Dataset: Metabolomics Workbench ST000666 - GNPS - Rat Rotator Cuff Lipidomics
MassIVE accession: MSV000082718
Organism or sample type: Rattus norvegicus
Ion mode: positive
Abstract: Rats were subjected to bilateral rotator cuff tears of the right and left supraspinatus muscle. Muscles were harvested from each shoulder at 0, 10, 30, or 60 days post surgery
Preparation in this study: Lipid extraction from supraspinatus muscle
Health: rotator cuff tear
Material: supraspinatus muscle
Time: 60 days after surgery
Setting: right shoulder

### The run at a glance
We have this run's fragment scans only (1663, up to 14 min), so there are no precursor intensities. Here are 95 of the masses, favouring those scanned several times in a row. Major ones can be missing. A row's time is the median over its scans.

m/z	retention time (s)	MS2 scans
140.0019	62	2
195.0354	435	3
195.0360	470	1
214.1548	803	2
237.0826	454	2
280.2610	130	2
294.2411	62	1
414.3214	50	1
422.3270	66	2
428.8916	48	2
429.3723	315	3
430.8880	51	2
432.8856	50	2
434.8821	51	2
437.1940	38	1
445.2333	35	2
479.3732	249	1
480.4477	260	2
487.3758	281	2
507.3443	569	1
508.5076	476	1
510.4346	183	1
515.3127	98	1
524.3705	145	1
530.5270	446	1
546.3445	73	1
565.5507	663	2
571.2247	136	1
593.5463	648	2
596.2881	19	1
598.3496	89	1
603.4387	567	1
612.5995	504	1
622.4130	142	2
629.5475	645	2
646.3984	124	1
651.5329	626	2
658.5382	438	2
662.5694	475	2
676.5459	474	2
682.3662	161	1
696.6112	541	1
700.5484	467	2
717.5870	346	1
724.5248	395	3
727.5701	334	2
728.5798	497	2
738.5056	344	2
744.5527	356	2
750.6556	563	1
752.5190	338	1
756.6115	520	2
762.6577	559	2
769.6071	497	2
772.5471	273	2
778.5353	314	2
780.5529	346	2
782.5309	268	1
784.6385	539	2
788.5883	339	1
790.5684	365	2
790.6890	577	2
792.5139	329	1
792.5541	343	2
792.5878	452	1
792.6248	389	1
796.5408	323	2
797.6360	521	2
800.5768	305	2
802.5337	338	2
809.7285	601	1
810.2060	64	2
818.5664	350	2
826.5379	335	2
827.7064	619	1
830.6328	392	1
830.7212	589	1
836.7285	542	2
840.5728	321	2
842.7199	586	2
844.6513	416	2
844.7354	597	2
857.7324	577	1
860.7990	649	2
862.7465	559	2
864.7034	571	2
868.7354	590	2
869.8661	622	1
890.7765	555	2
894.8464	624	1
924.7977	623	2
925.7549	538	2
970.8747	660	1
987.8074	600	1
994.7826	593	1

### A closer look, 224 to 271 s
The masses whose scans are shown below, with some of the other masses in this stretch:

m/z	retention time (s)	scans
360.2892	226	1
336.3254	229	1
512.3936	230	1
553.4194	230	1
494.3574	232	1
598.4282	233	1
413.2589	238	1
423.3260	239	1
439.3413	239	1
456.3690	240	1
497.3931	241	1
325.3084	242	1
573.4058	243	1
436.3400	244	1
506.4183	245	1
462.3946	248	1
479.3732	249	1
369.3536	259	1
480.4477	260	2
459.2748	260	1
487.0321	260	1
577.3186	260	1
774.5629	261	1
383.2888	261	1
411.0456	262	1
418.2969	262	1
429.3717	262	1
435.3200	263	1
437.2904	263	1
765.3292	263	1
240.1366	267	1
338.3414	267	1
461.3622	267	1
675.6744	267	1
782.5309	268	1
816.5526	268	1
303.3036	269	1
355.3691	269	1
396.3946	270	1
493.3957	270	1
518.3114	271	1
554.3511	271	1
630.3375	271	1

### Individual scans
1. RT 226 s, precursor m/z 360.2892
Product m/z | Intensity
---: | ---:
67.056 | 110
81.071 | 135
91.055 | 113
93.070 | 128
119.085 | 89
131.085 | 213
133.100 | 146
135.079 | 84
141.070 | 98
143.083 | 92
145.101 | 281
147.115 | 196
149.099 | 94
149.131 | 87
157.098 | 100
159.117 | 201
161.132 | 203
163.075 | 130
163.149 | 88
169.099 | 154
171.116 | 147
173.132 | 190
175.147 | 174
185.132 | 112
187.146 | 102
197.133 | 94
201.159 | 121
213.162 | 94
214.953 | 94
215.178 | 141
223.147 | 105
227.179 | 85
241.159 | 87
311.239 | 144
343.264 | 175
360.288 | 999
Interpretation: Tentative composition C23H38NO2+. This scan alone may not settle the call.
Peak assignments: 360.288 C23H38NO2+ (precursor) | 343.264 C23H35O2+ | 227.179 C17H23+ | 185.132 C14H17+ | 175.147 C13H19+ | 173.132 C13H17+ | 171.116 C13H15+ | 163.075 C10H11O2+ | 161.132 C12H17+ | 159.117 C12H15+ | 145.101 C11H13+ | 141.070 C11H9+ | 135.079 C9H11O+ | 131.085 C10H11+ | 119.085 C9H11+ | 93.070 C7H9+ | 91.055 C7H7+ | 81.071 C6H9+

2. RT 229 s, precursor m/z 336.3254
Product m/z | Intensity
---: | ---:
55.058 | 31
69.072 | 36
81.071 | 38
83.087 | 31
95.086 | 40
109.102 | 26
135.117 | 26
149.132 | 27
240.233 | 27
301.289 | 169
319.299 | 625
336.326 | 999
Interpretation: The ion is C22H42NO+.
Peak assignments: 336.326 C22H42NO+ (precursor) | 319.299 C22H39O+ | 301.289 C22H37+ | 240.233 C15H30NO+ | 149.132 C11H17+ | 135.117 C10H15+ | 109.102 C8H13+

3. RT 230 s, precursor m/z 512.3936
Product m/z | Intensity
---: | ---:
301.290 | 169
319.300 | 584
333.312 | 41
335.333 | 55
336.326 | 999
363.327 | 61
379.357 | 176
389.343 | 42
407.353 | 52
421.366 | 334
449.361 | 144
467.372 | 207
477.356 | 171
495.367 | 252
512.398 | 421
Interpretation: Tentative composition C29H54NO6+. This scan alone may not settle the call.
Peak assignments: 512.398 C29H54NO6+ (precursor) | 495.367 C29H51O6+ | 477.356 C29H49O5+ | 467.372 C28H51O5+ | 449.361 C28H49O4+ | 421.366 C27H49O3+ | 407.353 C26H47O3+ | 389.343 C26H45O2+ | 379.357 C25H47O2+ | 363.327 C24H43O2+ | 336.326 C22H42NO+ | 319.300 C22H39O+ | 301.290 C22H37+

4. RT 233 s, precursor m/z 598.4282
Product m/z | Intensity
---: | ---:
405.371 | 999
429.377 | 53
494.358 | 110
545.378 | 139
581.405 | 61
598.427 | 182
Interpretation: Ion C33H60NO8+, likely [M+NH4]+ of C33H56O8; structure open.
Peak assignments: 598.427 C33H60NO8+ (precursor) | 581.405 C33H57O8+ | 494.358 C29H50O6+• | 405.371 C27H49O2+
Possible structures for C33H56O8 [M+NH4]+ (probability): 0.21 CCCCCCCCCCCCCCCCCCCCCc1cc(O)cc(OC2OC(C(=O)O)C(O)C(O)C2O)c1 (in silico) | 0.79 something else

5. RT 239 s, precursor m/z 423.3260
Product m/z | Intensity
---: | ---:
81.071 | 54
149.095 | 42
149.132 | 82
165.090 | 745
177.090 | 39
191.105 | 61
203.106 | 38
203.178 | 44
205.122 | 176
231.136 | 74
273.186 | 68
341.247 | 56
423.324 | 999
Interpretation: Tentative composition C29H43O2+. Likely class: Prenol lipids.
Peak assignments: 423.324 C29H43O2+ (precursor) | 341.247 C23H33O2+ | 205.122 C13H17O2+ | 203.178 C15H23+ | 203.106 C13H15O2+ | 165.090 C10H13O2+ | 149.132 C11H17+ | 149.095 C10H13O+ | 81.071 C6H9+
Possible structures (probability): 0.25 Vatiquinone, CC(C)=CCCC(C)=CCCC(C)=CCCC(C)(O)CCC1=C(C)C(=O)C(C)=C(C)C1=O as [M+H-H2O]+ | 0.17 CC(C)=CCCC(C)=CC=CC(C)=CCCC1(C)CCc2c(C)c(O)c(C)c(C)c2O1 as [M+H]+ | 0.58 something else

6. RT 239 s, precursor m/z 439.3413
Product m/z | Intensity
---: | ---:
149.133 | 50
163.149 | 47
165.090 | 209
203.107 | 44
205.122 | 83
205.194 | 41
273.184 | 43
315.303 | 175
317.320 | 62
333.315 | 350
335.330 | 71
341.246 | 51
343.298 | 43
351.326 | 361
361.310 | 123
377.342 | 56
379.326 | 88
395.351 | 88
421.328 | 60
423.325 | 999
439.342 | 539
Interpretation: Tentative composition C26H47O5+. This scan alone may not settle the call.
Peak assignments: 439.342 C26H47O5+ (precursor) | 395.351 C25H47O3+ | 377.342 C25H45O2+ | 361.310 C24H41O2+ | 351.326 C23H43O2+ | 343.298 C24H39O+ | 341.246 C23H33O2+ | 335.330 C23H43O+ | 333.315 C23H41O+ | 317.320 C23H41+ | 315.303 C23H39+ | 205.194 C15H25+ | 205.122 C13H17O2+ | 203.107 C13H15O2+ | 165.090 C10H13O2+ | 163.149 C12H19+ | 149.133 C11H17+

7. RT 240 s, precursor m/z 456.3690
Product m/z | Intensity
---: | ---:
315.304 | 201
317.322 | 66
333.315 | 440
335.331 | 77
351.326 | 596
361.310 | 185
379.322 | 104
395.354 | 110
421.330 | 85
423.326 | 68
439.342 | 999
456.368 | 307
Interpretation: Ion C26H50NO5+, likely [M+NH4]+ of C26H46O5; structure open.
Peak assignments: 456.368 C26H50NO5+ (precursor) | 439.342 C26H47O5+ | 421.330 C26H45O4+ | 379.322 C24H43O3+ | 361.310 C24H41O2+ | 351.326 C23H43O2+ | 335.331 C23H43O+ | 333.315 C23H41O+ | 317.322 C23H41+ | 315.304 C23H39+
Possible structures for C26H46O5 [M+NH4]+ (probability): 0.46 CCCCCCCCCCCCCCCCCC=C1CC(CO)(COC(C)=O)OC1=O | 0.54 something else

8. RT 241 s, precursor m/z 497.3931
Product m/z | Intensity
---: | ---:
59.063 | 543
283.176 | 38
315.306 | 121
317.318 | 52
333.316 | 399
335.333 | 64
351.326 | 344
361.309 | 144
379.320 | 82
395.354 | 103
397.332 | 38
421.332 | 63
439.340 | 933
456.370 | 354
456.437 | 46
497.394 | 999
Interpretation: The ion is C28H53N2O5+. This ion alone may not settle the call.
Peak assignments: 497.394 C28H53N2O5+ (precursor) | 456.370 C26H50NO5+ | 439.340 C26H47O5+ | 421.332 C26H45O4+ | 397.332 C24H45O4+ | 379.320 C24H43O3+ | 361.309 C24H41O2+ | 351.326 C23H43O2+ | 333.316 C23H41O+ | 315.306 C23H39+

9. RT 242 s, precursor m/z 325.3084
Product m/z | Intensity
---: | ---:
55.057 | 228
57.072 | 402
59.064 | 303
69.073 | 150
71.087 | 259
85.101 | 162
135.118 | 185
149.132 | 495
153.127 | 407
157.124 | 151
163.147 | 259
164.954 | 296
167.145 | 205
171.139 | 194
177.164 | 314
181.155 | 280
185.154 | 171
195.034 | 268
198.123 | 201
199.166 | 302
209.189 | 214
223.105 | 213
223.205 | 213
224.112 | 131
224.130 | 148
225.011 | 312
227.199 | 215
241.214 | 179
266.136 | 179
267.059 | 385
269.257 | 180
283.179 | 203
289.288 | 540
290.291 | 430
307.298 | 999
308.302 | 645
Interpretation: Tentative composition C21H41O2+.

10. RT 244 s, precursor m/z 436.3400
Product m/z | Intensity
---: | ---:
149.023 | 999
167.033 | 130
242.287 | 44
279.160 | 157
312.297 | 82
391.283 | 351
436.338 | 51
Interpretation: Ion C26H46NO4+, likely [M+NH4]+ of C26H42O4; structure open. Likely class: Benzene and substituted derivatives. This scan alone may not settle the call.
Peak assignments: 436.338 C26H46NO4+ (precursor) | 391.283 C24H39O4+ | 279.160 C16H23O4+ | 167.033 C8H7O4+ | 149.023 C8H5O3+

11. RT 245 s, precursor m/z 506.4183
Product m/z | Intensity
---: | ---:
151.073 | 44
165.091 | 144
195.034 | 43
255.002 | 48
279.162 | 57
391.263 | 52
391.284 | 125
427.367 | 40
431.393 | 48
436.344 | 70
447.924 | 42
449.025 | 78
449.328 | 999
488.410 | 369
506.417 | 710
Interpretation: Tentative composition C31H56NO4+.

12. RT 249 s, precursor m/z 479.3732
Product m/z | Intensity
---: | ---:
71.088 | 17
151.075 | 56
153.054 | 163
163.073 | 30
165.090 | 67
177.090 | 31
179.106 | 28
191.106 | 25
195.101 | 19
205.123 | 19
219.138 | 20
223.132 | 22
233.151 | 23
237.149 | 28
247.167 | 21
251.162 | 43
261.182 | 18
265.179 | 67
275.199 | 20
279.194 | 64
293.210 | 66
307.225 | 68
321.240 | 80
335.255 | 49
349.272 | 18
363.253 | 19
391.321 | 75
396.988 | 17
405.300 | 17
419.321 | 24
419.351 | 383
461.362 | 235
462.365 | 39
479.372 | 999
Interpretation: Ion C29H51O5+, likely [M+H]+ of C29H50O5; structure open.
Peak assignments: 479.372 C29H51O5+ (precursor) | 461.362 C29H49O4+ | 419.351 C27H47O3+ | 405.300 C25H41O4+ | 391.321 C25H43O3+ | 363.253 C22H35O4+ | 349.272 C22H37O3+ | 321.240 C20H33O3+ | 307.225 C19H31O3+ | 293.210 C18H29O3+ | 279.194 C17H27O3+ | 275.199 C18H27O2+ | 265.179 C16H25O3+ | 251.162 C15H23O3+ | 237.149 C14H21O3+ | 223.132 C13H19O3+ | 219.138 C14H19O2+ | 205.123 C13H17O2+ | 195.101 C11H15O3+ | 191.106 C12H15O2+ | 179.106 C11H15O2+ | 177.090 C11H13O2+ | 165.090 C10H13O2+ | 153.054 C8H9O3+ | 151.075 C9H11O2+

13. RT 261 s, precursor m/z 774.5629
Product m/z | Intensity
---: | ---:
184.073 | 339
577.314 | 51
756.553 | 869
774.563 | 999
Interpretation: Probably PC 34:2;O, C42H80NO9P, as [M+H]+.
Peak assignments: 774.563 C42H81NO9P+ (precursor) | 756.553 C42H79NO8P+ | 184.073 C5H15NO4P+

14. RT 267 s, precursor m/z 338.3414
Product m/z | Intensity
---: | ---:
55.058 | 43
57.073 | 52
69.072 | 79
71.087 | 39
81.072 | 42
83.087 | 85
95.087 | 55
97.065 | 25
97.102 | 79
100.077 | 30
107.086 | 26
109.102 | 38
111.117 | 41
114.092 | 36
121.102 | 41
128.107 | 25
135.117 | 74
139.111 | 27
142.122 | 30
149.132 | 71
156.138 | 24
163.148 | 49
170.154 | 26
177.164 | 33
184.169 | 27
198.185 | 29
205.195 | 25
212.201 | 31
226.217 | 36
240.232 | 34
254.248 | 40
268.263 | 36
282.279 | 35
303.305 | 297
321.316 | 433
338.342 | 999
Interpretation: The ion is C22H44NO+.
Peak assignments: 338.342 C22H44NO+ (precursor) | 321.316 C22H41O+ | 303.305 C22H39+ | 282.279 C18H36NO+ | 268.263 C17H34NO+ | 254.248 C16H32NO+ | 240.232 C15H30NO+ | 226.217 C14H28NO+ | 212.201 C13H26NO+ | 198.185 C12H24NO+ | 184.169 C11H22NO+ | 177.164 C13H21+ | 170.154 C10H20NO+ | 163.148 C12H19+ | 156.138 C9H18NO+ | 149.132 C11H17+ | 142.122 C8H16NO+ | 139.111 C9H15O+ | 135.117 C10H15+ | 128.107 C7H14NO+ | 121.102 C9H13+ | 114.092 C6H12NO+ | 111.117 C8H15+ | 109.102 C8H13+ | 100.077 C5H10NO+ | 97.065 C6H9O+

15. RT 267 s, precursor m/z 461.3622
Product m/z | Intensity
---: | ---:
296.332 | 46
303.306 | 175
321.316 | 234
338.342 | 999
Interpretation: Tentative composition C29H49O4+. This scan alone may not settle the call.

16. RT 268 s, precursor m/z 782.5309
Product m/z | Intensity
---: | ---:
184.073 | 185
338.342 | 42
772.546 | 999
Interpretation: Tentative composition C43H77NO9P+. Much of the strong signal is not assigned to this ion.

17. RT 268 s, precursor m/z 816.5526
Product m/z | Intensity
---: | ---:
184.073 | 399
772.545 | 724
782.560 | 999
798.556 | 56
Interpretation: Tentative composition C47H79NO8P+.

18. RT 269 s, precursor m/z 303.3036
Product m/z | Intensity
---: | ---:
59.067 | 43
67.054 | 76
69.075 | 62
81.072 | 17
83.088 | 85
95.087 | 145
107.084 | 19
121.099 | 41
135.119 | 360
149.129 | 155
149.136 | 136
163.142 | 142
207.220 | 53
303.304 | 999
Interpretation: The ion is C22H39+. This scan alone may not settle the call.

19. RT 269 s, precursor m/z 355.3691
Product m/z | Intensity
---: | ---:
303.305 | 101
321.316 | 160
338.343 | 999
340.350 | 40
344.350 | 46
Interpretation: Tentative composition C22H47N2O+. This ion alone may not settle the call.
Peak assignments: 338.343 C22H44NO+

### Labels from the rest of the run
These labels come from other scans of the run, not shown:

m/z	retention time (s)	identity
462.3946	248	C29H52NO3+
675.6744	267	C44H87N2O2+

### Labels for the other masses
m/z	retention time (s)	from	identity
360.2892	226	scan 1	tentatively C23H38NO2+
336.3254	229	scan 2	C22H42NO+
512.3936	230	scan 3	tentatively C29H54NO6+
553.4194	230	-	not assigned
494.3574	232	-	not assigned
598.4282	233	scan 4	probably C33H56O8 [M+NH4]+
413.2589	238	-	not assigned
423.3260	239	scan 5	tentatively C29H43O2+
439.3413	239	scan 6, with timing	probably [M+H]+ of the molecule that gives 456.3690 (C26H46O5)
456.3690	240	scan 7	probably C26H46O5 [M+NH4]+
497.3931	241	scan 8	probably C28H53N2O5+
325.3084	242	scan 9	tentatively C21H41O2+
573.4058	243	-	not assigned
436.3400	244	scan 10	probably C26H42O4 [M+NH4]+
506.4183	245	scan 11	tentatively C31H56NO4+
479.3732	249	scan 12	probably C29H50O5 [M+H]+
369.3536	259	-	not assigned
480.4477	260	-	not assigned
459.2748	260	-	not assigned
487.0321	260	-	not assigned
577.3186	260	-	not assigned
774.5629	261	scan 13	likely PC 34:2;O, C42H80NO9P [M+H]+
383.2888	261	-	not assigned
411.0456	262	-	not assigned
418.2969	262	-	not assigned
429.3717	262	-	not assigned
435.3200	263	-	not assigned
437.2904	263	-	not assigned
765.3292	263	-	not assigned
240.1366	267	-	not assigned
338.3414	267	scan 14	C22H44NO+
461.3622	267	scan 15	tentatively C29H49O4+
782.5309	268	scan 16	tentatively C43H77NO9P+ (the spectrum may be mixed)
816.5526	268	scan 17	tentatively C47H79NO8P+
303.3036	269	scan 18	probably C22H39+
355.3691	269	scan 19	tentatively C22H47N2O+
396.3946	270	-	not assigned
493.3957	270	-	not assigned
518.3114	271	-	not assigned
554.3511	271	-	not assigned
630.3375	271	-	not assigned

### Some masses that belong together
- At 240 s, 2 masses probably come from one molecule, C26H46O5: 456.3690 [M+NH4]+ and 439.3413 [M+H]+.